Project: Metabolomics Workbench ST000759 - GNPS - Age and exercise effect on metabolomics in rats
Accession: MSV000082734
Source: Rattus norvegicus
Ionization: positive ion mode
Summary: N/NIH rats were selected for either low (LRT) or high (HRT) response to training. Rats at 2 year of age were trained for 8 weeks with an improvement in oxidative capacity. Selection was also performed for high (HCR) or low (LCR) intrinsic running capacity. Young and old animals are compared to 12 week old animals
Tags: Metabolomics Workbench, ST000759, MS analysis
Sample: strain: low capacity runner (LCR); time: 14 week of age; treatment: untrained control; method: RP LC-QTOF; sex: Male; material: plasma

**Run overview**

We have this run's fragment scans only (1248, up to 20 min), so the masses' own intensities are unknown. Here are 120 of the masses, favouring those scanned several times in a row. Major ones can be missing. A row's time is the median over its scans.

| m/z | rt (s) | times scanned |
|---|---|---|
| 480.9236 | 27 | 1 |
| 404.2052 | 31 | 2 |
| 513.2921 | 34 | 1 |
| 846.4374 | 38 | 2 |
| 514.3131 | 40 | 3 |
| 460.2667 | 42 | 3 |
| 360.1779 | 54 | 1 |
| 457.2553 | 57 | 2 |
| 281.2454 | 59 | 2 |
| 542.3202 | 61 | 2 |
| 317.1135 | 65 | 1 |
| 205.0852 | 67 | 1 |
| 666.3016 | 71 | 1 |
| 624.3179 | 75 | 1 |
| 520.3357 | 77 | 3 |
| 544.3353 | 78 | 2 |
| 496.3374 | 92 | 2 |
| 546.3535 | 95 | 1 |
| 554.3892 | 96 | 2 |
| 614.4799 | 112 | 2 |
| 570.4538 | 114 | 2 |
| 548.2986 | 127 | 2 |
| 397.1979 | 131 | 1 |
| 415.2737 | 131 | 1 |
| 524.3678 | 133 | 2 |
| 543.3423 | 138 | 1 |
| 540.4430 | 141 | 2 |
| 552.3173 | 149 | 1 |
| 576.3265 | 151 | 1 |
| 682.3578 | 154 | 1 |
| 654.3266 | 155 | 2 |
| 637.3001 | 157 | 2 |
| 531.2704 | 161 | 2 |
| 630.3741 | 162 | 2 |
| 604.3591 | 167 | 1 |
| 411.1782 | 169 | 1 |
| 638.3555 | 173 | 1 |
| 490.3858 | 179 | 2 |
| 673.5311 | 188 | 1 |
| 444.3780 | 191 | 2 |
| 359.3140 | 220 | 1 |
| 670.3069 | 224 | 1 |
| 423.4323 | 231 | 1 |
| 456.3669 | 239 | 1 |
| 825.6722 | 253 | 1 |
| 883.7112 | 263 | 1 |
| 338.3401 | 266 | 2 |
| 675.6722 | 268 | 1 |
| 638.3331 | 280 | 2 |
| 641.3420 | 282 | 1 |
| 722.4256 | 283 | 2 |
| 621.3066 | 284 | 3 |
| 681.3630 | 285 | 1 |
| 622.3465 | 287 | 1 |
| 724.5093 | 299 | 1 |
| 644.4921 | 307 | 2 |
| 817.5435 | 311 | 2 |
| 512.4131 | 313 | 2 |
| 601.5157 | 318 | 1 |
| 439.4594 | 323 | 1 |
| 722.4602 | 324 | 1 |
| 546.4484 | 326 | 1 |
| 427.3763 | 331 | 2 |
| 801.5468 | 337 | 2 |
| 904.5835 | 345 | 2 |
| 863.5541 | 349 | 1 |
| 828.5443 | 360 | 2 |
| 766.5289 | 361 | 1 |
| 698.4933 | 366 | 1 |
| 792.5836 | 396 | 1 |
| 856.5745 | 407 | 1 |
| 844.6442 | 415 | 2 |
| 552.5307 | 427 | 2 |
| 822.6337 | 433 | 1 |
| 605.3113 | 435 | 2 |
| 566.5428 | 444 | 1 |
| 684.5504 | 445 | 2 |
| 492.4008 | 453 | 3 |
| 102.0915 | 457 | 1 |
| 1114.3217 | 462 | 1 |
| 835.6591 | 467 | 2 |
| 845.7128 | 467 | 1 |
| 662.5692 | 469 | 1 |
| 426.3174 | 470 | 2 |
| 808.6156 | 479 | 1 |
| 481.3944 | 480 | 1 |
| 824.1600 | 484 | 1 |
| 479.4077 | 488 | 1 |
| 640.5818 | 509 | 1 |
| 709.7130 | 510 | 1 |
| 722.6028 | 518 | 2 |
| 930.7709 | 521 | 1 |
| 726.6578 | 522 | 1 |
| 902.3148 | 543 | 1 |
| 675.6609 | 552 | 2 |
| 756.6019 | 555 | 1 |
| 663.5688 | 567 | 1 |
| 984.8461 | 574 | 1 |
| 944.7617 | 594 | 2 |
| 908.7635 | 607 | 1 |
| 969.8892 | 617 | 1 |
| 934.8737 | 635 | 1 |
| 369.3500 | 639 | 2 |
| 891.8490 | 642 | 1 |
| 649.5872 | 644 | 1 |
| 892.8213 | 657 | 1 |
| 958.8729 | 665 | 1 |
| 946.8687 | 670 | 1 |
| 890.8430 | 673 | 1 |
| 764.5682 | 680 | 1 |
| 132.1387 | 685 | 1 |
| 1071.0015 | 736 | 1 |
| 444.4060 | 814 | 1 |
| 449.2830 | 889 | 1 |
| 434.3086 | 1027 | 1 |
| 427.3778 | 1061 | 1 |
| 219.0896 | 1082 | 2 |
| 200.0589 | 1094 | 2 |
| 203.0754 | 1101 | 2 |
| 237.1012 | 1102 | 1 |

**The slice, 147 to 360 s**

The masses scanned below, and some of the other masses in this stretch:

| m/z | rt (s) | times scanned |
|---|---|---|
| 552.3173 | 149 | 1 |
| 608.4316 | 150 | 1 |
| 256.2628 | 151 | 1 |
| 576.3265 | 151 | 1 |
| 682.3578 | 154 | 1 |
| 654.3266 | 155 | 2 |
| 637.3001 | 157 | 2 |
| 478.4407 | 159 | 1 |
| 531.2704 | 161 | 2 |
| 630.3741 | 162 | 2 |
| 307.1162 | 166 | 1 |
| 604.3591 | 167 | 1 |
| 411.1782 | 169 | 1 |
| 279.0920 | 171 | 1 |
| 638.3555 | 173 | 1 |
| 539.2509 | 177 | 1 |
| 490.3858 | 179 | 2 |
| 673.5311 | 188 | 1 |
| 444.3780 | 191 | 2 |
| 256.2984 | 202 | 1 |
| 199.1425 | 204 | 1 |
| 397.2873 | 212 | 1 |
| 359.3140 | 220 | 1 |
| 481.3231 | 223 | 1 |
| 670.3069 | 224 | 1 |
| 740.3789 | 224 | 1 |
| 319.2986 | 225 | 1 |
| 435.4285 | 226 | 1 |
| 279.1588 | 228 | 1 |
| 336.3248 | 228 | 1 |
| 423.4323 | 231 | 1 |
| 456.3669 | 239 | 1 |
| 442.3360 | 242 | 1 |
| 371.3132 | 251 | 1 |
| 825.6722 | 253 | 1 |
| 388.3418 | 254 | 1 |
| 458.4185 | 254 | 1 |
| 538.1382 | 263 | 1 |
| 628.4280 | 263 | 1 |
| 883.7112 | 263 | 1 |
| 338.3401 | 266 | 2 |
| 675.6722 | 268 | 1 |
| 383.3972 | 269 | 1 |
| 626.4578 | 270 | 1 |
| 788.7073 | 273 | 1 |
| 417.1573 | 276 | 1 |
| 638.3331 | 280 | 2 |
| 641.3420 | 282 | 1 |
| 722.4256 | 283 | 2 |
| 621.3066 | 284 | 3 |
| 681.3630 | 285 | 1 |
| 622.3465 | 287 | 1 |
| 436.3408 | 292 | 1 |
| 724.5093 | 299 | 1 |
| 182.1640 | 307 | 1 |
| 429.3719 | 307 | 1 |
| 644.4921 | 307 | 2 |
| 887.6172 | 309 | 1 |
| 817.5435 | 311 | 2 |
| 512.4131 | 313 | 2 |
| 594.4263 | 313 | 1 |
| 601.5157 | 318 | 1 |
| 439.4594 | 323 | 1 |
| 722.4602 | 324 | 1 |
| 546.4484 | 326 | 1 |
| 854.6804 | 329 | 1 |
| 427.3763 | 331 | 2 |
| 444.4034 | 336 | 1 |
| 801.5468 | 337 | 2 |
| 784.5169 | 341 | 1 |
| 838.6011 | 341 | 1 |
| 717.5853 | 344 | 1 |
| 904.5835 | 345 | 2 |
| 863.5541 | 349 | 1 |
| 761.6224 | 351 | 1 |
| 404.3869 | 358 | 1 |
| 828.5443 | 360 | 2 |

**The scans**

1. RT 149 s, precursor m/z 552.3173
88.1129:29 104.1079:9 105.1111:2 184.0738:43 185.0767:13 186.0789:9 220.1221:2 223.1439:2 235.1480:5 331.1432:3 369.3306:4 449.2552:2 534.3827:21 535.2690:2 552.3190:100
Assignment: By mass alone: 104.1079 C5H14NO+, 88.1129 C5H14N+. Commonly read as 104.1079 (choline), though other structures fit.

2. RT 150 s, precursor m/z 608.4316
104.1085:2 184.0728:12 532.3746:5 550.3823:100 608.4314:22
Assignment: Tentative composition C29H63NNaO10+. This ion alone may not settle the call. Some main peaks are unassigned, so the spectrum may be mixed.

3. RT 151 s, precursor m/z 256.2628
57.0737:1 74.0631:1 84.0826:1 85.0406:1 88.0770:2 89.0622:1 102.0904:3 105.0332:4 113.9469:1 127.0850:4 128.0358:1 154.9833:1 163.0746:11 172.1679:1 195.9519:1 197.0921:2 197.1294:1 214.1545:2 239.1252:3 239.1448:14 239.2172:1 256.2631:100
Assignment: Tentative composition C16H34NO+.

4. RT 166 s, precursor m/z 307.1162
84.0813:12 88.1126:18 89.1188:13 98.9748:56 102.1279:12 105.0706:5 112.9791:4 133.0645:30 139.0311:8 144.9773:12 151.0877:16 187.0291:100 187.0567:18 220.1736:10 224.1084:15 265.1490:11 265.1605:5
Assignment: By mass alone: 105.0706 C8H9+, 102.1279 C6H16N+, 88.1126 C5H14N+, 84.0813 C5H10N+.

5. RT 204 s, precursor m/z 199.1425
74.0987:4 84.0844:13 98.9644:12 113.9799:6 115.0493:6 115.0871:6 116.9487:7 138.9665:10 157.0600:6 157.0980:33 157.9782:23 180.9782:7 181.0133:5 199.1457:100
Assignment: Neutral losses: C3H6 to 157.0980.

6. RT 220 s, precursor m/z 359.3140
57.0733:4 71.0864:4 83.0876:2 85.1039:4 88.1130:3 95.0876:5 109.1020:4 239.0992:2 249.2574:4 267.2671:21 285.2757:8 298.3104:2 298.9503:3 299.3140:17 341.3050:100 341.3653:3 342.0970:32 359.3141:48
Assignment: A weak lead: MG 18:0, C21H42O4, [M+H]+. A better scan would help confirm this.
Peak formulas, by exact mass:
267.2671 = C18H35O+ (C3H8O3 lost)
341.3050 = C21H41O3+ (H2O lost)
359.3141 = C21H43O4+ precursor

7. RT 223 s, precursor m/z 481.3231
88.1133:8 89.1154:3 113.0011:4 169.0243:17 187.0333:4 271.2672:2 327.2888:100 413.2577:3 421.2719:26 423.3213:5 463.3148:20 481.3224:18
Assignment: Neutral losses: H2O to 463.3148. Candidate ion formulas, none certain: C26H45N2O6+ 0.78. Top candidate: [M+H]+ of C26H44N2O6. Under C26H45N2O6+: assigned product ions: 463.3148 C26H43N2O5+, 423.3213 C24H43N2O4+, 421.2719 C23H37N2O5+, 327.2888 C20H39O3+, 169.0243 C6H5N2O4+.

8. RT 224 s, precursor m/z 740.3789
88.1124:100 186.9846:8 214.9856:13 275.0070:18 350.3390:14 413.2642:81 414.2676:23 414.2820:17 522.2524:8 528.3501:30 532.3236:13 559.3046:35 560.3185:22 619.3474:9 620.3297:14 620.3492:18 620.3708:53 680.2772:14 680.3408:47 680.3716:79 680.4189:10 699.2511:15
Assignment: Neutral losses: C6H12O6 to 560.3185. By mass alone: 88.1124 C5H14N+.

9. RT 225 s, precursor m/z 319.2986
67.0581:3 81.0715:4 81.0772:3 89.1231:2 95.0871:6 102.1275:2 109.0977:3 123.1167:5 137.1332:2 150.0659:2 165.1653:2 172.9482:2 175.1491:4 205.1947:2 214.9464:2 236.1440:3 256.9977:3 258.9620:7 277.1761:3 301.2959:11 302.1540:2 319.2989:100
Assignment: Tentative composition C22H39O+.

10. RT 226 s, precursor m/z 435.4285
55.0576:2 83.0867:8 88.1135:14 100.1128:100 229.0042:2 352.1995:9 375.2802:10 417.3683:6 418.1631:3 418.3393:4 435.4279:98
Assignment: By mass alone: 100.1128 C6H14N+. Candidate ion formulas, none certain: C28H55N2O+ 0.24.

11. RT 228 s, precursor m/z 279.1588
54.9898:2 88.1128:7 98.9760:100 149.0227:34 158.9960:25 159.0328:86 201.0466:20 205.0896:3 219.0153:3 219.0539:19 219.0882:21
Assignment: Likely calcium adduct ion: CaC10H27N2O4+.

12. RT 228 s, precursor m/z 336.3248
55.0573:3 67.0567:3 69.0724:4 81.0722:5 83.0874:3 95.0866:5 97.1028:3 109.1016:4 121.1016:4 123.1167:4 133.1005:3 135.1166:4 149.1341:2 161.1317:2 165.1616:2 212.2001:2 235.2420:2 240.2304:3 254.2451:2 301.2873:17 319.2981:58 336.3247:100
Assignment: Ion formula C22H42NO+; adduct and structure open. A better scan would help confirm this.
Peak formulas, by exact mass:
109.1016 = C8H13+
121.1016 = C9H13+
123.1167 = C9H15+
133.1005 = C10H13+
135.1166 = C10H15+
319.2981 = C22H39O+ (NH3 lost)
336.3247 = C22H42NO+ precursor

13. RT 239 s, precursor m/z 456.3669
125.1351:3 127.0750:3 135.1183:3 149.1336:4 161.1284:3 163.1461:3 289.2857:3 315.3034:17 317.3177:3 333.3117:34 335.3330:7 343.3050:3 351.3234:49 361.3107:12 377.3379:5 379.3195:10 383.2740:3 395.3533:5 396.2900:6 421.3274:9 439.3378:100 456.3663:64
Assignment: Tentative composition C26H50NO5+. A better scan would help confirm this.

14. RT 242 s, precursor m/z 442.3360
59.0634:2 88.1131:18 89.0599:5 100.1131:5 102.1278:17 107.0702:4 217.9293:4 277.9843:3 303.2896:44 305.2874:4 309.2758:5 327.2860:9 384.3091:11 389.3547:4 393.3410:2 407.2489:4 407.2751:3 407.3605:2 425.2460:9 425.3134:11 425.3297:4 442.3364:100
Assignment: Neutral losses: NH3 to 425.3134. By mass alone: 107.0702 C4H11O3+, 102.1278 C6H16N+, 89.0599 C4H9O2+.

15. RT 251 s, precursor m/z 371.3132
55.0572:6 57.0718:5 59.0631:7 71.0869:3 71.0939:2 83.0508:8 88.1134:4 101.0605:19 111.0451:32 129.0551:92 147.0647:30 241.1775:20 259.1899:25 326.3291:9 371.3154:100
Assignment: Ion formula C22H43O4+; adduct and structure open. A better scan would help confirm this.
Peak formulas, by exact mass:
101.0605 = C5H9O2+
129.0551 = C6H9O3+
147.0647 = C6H11O4+
259.1899 = C14H27O4+ (C8H16 lost)
371.3154 = C22H43O4+ precursor

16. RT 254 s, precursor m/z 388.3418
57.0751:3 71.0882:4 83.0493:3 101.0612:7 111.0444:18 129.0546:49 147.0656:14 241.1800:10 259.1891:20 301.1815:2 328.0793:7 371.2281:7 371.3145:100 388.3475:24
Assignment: [M+NH4]+ of C22H42O4, probably Di(2-ethylhexyl) adipate, CCCCC(CC)COC(=O)CCCCC(=O)OCC(CC)CCCC. Likely class: Fatty Acyls.
Peak formulas, by exact mass:
111.0444 = C6H7O2+
129.0546 = C6H9O3+
147.0656 = C6H11O4+
259.1891 = C14H27O4+ (C8H19N lost)
371.3145 = C22H43O4+ (NH3 lost)
Candidates for C22H42O4 [M+NH4]+, with the chance of each:
Di(2-ethylhexyl) adipate, CCCCC(CC)COC(=O)CCCCC(=O)OCC(CC)CCCC (0.85)
Dioctyl adipate, CCCCCCCCOC(=O)CCCCC(=O)OCCCCCCCC (0.07)
something else (0.08)

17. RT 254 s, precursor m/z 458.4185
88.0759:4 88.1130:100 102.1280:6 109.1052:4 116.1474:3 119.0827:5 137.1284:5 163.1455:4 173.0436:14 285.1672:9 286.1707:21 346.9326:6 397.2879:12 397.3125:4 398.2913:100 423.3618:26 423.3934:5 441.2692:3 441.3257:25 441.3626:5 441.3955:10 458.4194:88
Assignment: By mass alone: 102.1280 C6H16N+, 88.1130 C5H14N+.

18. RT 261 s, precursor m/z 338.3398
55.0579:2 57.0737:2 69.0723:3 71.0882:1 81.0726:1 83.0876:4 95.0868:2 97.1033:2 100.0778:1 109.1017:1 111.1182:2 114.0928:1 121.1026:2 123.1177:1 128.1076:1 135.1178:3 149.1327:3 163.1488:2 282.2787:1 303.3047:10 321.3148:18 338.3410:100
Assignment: Ion formula C22H44NO+; adduct and structure open. A better scan would help confirm this.
Peak formulas, by exact mass:
109.1017 = C8H13+
123.1177 = C9H15+
128.1076 = C7H14NO+
135.1178 = C10H15+
149.1327 = C11H17+
163.1488 = C12H19+
282.2787 = C18H36NO+ (C4H8 lost)
303.3047 = C22H39+ (H2O + NH3 lost)
321.3148 = C22H41O+ (NH3 lost)
338.3410 = C22H44NO+ precursor

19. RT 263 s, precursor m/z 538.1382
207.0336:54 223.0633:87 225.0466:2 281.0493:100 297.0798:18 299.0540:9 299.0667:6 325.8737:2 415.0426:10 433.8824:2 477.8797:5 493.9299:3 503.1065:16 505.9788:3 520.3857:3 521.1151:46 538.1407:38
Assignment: Reads as siloxane background ion.

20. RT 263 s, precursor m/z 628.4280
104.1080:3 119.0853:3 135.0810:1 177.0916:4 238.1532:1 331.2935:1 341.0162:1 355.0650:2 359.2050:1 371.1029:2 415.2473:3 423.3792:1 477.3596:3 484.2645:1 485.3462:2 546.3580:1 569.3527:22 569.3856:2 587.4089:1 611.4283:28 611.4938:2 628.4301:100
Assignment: Probably LPC 24:1, C32H64NO7P, as [M+Na]+.
Peak formulas, by exact mass:
104.1080 = C5H14NO+
119.0853 = C9H11+
135.0810 = C9H11O+
177.0916 = C11H13O2+
423.3792 = C25H52NaO3+
628.4301 = C32H64NNaO7P+ precursor

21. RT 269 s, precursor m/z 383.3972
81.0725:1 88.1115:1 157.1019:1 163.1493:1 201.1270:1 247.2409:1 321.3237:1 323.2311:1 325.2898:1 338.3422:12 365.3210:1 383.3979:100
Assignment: Tentative composition C24H51N2O+. A better scan would help confirm this.
Peak formulas, by exact mass:
88.1115 = C5H14N+
338.3422 = C22H44NO+ (C2H7N lost)
383.3979 = C24H51N2O+ precursor
Candidates for C24H50N2O [M+H]+, with the chance of each:
N-[3-(dimethylamino)propyl]nonadecanamide, CCCCCCCCCCCCCCCCCCC(=O)NCCCN(C)C (0.11)
N-[4-(dimethylamino)butyl]octadecanamide, CCCCCCCCCCCCCCCCCC(=O)NCCCCN(C)C (0.05)
something else (0.84)

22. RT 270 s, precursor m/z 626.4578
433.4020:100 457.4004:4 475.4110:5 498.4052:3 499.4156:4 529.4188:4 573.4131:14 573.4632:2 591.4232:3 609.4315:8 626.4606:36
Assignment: Likely formula C35H60O8 ([M+NH4]+, ion C35H64NO8+).
Peak formulas, by exact mass:
433.4020 = C29H53O2+ (C6H11NO6 lost)
499.4156 = C33H55O3+
573.4131 = C35H57O6+ (2 H2O + NH3 lost)
626.4606 = C35H64NO8+ precursor
Candidates for C35H60O8 [M+NH4]+, with the chance of each:
CCCCCCCCCCCCCCCCCCCCCCCc1cc(O)cc(OC2OC(C(=O)O)C(O)C(O)C2O)c1 (in silico) (0.14)
CCCCCCCCCCCCCCCCCCCCCc1cc(OC)c(C)c(OC2OC(C(=O)O)C(O)C(O)C2O)c1 (in silico) (0.03)
something else (0.83)

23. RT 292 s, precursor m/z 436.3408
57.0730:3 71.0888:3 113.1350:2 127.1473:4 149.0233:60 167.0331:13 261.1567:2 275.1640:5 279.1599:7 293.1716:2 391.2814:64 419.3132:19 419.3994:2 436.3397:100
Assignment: Tentative composition C26H46NO4+. This ion alone may not settle the call.

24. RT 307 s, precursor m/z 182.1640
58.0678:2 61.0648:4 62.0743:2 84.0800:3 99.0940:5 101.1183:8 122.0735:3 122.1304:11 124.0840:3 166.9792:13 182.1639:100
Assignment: Tentative composition C10H20N3+. The call may need more than this one scan.

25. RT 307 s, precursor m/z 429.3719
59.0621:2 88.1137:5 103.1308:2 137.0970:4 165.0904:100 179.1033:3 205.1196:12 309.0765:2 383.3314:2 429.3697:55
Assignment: Likely formula C29H48O2 ([M+H]+, ion C29H49O2+).
Peak formulas, by exact mass:
137.0970 = C9H13O+
165.0904 = C10H13O2+
429.3697 = C29H49O2+ precursor
Candidates for C29H48O2 [M+H]+, with the chance of each:
Cc1c(C)c2c(c(C)c1O)CCC(C)(C=CCC(C)CCCC(C)CCCC(C)C)O2 (0.19)
Cc1c(C)c2c(c(C)c1O)CCC(C)(CCCC(C)CCCC(C)CCC1CC1C)O2 (0.05)
C=C(C)C(CCC(C)CCCC(C)C)CCC1(C)CCc2c(C)c(O)c(C)c(C)c2O1 (0.04)
CCCCCCCCCCCCCC=CCC1(C)CCc2c(C)c(O)c(C)c(C)c2O1 (0.03)
something else (0.69)

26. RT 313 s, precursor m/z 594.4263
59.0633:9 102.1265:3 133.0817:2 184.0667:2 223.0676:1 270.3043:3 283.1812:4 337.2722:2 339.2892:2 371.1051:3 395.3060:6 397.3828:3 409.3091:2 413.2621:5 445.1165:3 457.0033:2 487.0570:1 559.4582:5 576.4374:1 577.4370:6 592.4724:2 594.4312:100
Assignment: No confident match or formula.

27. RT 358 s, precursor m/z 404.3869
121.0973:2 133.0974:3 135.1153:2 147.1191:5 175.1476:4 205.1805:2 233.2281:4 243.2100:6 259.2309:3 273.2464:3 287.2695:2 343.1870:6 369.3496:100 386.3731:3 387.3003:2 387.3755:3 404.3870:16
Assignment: Tentative composition C27H50NO+.
Peak formulas, by exact mass:
175.1476 = C13H19+
369.3496 = C27H45+ (H2O + NH3 lost)
404.3870 = C27H50NO+ precursor

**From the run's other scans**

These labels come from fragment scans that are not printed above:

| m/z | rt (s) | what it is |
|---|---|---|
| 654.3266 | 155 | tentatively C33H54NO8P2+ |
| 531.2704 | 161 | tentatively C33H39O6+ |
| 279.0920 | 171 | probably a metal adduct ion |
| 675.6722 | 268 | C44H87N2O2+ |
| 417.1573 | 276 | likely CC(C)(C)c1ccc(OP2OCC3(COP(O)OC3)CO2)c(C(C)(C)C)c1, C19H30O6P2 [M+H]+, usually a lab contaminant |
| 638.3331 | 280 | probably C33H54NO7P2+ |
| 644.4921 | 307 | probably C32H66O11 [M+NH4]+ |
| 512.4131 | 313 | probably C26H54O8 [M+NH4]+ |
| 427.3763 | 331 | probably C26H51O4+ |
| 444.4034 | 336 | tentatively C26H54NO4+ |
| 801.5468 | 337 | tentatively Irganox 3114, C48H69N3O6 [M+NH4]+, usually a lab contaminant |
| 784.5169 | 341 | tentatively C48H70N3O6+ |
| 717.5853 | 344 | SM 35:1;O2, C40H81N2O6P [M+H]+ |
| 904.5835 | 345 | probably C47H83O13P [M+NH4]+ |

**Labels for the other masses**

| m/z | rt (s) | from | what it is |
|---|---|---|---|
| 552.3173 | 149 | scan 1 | unlabelled |
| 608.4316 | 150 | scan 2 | tentatively C29H63NNaO10+ (the spectrum may be mixed) |
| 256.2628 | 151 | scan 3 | tentatively C16H34NO+ |
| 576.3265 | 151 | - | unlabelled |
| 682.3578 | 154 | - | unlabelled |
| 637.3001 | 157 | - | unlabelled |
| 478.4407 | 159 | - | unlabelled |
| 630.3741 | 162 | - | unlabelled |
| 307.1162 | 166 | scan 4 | unlabelled |
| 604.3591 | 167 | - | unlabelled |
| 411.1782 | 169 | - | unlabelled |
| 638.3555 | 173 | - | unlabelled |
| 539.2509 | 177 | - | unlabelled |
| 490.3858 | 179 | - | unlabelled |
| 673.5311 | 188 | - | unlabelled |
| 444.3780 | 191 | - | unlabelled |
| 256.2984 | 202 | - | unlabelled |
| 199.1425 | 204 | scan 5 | unlabelled |
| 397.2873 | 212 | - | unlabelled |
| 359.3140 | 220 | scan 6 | tentatively MG 18:0, C21H42O4 [M+H]+ |
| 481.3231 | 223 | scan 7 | unlabelled |
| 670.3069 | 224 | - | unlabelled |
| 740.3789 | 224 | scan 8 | unlabelled |
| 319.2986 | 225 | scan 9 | tentatively C22H39O+ |
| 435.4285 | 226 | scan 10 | unlabelled |
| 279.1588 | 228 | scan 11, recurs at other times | probably a calcium adduct ion (perhaps background, or a peak's tail) |
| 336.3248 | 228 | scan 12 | probably C22H42NO+ |
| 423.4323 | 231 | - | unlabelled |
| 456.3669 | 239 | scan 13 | tentatively C26H50NO5+ |
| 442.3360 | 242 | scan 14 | unlabelled |
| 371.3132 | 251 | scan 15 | probably C22H43O4+ |
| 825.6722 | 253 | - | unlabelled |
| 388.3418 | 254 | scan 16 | likely Di(2-ethylhexyl) adipate, C22H42O4 [M+NH4]+, usually a lab contaminant |
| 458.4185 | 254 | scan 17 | unlabelled |
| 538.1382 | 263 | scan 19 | probably a siloxane background ion |
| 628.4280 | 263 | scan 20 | likely LPC 24:1, C32H64NO7P [M+Na]+ |
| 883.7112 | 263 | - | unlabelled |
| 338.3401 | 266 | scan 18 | probably C22H44NO+ |
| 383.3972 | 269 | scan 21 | tentatively C24H51N2O+ |
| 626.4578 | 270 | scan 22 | probably C35H60O8 [M+NH4]+ |
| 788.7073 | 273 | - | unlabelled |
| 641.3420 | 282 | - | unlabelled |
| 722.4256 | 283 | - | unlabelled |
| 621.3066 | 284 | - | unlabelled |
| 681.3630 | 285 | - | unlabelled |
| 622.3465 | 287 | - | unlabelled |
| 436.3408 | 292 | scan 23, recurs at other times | tentatively C26H46NO4+ (perhaps background, or a peak's tail) |
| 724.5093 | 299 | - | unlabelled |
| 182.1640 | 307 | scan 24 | tentatively C10H20N3+ |
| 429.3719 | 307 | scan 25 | probably C29H48O2 [M+H]+ |
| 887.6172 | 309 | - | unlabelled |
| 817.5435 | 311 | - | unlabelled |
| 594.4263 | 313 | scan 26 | unlabelled |
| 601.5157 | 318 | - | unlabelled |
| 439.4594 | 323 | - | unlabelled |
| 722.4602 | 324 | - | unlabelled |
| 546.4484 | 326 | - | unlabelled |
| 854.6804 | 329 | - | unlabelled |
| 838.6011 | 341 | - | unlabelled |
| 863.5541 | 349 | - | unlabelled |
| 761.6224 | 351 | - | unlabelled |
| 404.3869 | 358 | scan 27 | tentatively C27H50NO+ |
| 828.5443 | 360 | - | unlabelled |